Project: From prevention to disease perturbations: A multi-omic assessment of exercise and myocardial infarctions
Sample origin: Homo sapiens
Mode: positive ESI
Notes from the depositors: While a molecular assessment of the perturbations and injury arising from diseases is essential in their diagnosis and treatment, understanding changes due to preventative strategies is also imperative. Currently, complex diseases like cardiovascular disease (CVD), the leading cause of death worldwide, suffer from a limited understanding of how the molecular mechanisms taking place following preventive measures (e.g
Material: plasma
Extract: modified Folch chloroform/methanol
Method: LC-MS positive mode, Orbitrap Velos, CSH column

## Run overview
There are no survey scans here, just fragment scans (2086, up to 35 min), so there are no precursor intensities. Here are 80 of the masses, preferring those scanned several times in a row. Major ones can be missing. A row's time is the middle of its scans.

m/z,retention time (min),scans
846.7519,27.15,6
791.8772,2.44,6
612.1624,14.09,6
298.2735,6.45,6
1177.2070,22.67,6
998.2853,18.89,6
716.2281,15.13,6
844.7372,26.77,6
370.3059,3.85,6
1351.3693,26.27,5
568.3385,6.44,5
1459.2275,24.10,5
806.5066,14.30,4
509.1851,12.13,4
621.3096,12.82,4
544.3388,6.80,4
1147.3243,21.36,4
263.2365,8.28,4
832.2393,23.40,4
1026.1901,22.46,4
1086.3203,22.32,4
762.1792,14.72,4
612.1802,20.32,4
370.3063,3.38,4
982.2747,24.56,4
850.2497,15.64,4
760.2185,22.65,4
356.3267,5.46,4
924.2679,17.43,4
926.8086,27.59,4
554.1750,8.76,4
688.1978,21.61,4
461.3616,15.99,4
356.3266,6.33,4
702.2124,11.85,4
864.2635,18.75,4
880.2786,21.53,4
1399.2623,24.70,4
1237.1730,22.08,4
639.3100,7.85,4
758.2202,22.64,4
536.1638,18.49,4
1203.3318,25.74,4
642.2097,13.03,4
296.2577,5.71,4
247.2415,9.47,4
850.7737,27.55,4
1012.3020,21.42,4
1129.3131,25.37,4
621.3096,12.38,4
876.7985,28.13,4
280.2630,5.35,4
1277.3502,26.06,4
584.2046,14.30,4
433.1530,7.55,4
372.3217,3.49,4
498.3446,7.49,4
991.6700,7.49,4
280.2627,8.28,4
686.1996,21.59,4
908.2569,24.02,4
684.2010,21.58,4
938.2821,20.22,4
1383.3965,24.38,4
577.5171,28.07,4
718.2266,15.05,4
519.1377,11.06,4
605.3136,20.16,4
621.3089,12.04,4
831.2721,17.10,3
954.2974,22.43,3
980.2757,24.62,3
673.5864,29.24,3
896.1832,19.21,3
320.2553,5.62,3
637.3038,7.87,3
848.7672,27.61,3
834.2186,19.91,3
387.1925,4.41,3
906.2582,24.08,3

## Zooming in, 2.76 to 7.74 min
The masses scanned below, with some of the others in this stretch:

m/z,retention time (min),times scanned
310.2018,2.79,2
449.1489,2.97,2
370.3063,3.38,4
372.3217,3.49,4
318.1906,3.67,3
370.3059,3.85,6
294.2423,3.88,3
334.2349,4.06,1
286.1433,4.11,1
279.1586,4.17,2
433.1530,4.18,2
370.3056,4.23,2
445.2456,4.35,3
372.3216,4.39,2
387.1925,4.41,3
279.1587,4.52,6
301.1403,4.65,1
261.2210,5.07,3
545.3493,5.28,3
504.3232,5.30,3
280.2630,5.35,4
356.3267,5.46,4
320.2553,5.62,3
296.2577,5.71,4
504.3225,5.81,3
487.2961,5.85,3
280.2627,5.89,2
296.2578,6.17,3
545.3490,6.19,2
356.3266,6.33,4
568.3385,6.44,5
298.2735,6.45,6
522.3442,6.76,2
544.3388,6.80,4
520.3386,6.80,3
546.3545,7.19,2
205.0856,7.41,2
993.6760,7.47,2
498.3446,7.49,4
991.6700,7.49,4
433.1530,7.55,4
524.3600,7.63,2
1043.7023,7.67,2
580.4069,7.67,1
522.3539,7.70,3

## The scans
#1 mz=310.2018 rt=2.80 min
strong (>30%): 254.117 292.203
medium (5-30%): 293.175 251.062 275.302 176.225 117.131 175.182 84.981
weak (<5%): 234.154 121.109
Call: Composition C17H28NO4+; not identified further. This scan alone may not settle the call. Some main peaks are unassigned, so the spectrum may be mixed.

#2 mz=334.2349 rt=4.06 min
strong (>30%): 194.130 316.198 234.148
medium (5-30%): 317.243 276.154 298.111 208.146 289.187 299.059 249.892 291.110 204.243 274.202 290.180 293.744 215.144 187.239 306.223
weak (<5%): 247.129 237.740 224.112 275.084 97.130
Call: Composition C18H33NNaO3+; not identified further. Another ion of the same compound would help confirm this.

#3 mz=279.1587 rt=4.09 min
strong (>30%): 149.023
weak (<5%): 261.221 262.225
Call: Ion C16H23O4+, likely [M+H]+ of C16H22O4; structure open. (p = 0.98). Likely class: Benzene and substituted derivatives.
Annotated peaks:
149.023: C8H5O3+

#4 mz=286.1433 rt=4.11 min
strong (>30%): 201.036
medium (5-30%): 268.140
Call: Best ion formula, uncertain: C17H20NO3+. This scan alone may not settle the call. Some main peaks are unassigned, so the spectrum may be mixed.

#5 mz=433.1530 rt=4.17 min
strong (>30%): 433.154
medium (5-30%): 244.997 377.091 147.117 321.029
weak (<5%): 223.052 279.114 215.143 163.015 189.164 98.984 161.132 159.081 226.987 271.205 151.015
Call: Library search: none. Tentative formulas, best first: C19H31O7P2+, score 0.44; C24H27NaO4P+, score 0.13. Mass differences fit C4H8 to 377.091. Low-mass fragments fit 161.132 C12H17+, 147.117 C11H15+.

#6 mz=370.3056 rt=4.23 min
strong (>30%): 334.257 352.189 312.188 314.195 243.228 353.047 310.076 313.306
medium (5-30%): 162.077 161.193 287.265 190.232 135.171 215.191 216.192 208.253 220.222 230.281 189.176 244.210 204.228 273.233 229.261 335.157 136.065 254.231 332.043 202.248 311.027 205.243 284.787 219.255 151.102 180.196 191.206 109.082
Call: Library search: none. No confident formula. Mass differences fit C6H10O5 to 208.253. Low-mass fragments fit 162.077 C7H8N5+.

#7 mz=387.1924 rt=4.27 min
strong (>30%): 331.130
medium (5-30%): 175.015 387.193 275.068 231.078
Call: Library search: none. Tentative formulas, best first: C19H32O6P+, score 0.56; C24H28NaO3+, score 0.08. If C19H32O6P+: peaks explained: 331.130 C15H24O6P+, 275.068 C11H16O6P+, 231.078 C10H16O4P+, 175.015 C6H8O4P+. Mass differences fit C4H8 to 331.130.

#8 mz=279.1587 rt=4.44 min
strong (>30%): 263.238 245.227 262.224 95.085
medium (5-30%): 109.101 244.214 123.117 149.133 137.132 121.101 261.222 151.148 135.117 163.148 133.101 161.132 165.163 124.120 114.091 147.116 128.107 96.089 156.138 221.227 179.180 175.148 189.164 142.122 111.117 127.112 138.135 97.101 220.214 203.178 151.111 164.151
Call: Ion C16H23O4+, likely [M+H]+ of C16H22O4; structure open.

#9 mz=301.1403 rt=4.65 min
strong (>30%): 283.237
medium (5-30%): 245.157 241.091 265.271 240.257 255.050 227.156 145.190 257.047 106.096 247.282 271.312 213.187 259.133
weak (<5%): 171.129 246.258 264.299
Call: Composition C16H22NaO4+; not identified further. Another ion of the same compound would help confirm this.

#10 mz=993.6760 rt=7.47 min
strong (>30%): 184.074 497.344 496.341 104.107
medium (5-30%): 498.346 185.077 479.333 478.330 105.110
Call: Best ion formula, uncertain: C48H101N2O14P2+. What was isolated is the M+2 isotope of that ion. (p = 0.81)

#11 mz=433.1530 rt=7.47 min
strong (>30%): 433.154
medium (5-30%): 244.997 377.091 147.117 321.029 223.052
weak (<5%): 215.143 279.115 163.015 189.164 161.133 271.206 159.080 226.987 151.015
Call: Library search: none. Tentative formulas, best first: C19H31O7P2+, score 0.28. Mass differences fit C4H8 to 377.091. Low-mass fragments fit 161.133 C12H17+, 147.117 C11H15+.

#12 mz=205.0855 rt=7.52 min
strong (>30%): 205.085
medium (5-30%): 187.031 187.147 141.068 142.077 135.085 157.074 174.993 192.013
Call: Best ion formula, uncertain: C12H13O3+. This scan alone may not settle the call.

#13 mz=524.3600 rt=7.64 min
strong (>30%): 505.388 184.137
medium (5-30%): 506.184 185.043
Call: Best ion formula, uncertain: C26H53NO7P+. What was isolated is the M+2 isotope of that ion.

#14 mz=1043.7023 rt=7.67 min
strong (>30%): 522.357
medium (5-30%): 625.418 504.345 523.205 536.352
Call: Composition C52H105N2O14P2+; not identified further. Another ion of the same compound would help confirm this. Some main peaks are unassigned, so the spectrum may be mixed.

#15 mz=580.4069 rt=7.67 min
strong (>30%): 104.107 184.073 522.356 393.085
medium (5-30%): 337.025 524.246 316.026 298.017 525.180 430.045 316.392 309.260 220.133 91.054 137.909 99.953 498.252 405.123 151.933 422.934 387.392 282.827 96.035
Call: Best ion formula, uncertain: C28H59N3O7P+. This scan alone may not settle the call. (p = 0.72).
Annotated peaks:
91.054: C7H7+
104.107: C5H14NO+
184.073: C5H15NO4P+
220.133: C13H18NO2+
522.356: C26H53NO7P+ loss of C2H6N2

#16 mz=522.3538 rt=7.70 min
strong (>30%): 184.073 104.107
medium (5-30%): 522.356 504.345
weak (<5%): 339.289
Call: [M+H]+ of LPC 18:1, C26H52NO7P (rule-based lipid annotation). Double-bond position and branching are not determined.
Annotated peaks:
104.107: C5H14NO+
184.073: C5H15NO4P+
339.289: C21H39O3+
504.345: C26H51NO6P+ loss of H2O
522.356: precursor

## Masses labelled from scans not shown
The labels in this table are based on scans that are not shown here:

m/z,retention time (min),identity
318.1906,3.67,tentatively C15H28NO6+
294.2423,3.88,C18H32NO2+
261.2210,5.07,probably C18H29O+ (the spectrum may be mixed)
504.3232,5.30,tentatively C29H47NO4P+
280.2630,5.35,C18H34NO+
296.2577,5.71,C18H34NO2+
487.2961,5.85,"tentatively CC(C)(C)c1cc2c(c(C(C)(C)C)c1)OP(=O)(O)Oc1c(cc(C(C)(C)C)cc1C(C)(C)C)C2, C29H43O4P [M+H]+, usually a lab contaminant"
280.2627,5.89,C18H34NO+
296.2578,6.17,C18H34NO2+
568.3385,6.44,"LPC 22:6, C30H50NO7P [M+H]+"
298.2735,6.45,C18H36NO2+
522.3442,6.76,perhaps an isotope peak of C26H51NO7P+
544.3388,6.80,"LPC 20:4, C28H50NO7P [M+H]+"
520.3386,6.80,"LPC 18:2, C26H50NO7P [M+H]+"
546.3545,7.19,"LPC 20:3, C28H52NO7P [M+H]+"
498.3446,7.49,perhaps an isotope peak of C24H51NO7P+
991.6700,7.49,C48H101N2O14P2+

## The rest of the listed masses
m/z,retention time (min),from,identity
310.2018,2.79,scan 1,probably C17H28NO4+ (the spectrum may be mixed)
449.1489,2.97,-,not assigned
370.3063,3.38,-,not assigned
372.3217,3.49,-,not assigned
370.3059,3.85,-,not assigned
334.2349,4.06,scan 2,probably C18H33NNaO3+
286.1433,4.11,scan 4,tentatively C17H20NO3+ (the spectrum may be mixed)
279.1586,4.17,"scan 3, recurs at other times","probably C16H22O4 [M+H]+ (perhaps background, or a peak's tail)"
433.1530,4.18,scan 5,not assigned
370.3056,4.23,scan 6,not assigned
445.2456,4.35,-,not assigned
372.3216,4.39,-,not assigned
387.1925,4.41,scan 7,not assigned
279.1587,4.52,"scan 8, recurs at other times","probably C16H22O4 [M+H]+ (perhaps background, or a peak's tail)"
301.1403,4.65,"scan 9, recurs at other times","probably C16H22NaO4+ (perhaps background, or a peak's tail)"
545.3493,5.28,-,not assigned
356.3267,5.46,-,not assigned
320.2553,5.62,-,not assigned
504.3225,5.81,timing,"probably [M+NH4]+ of the molecule that gives 487.2961 (C29H43O4P), usually a lab contaminant"
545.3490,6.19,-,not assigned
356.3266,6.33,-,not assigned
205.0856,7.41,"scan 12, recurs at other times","tentatively C12H13O3+ (perhaps background, or a peak's tail)"
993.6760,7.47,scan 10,perhaps an isotope peak of C48H101N2O14P2+
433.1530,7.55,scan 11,not assigned
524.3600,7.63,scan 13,perhaps an isotope peak of C26H53NO7P+
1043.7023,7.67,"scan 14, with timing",probably [2M+H]+ of the molecule that gives 522.3539 (LPC 18:1)
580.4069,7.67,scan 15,tentatively C28H59N3O7P+
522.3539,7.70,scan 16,"LPC 18:1, C26H52NO7P [M+H]+"

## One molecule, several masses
- At 5.85 min, 2 masses probably come from one molecule, tentatively CC(C)(C)c1cc2c(c(C(C)(C)C)c1)OP(=O)(O)Oc1c(cc(C(C)(C)C)cc1C(C)(C)C)C2 (C29H43O4P), usually a lab contaminant: 487.2961 [M+H]+ and 504.3225 [M+NH4]+.
- At 7.70 min, 2 masses probably come from one molecule, LPC 18:1 (C26H52NO7P): 522.3539 [M+H]+ and 1043.7023 [2M+H]+.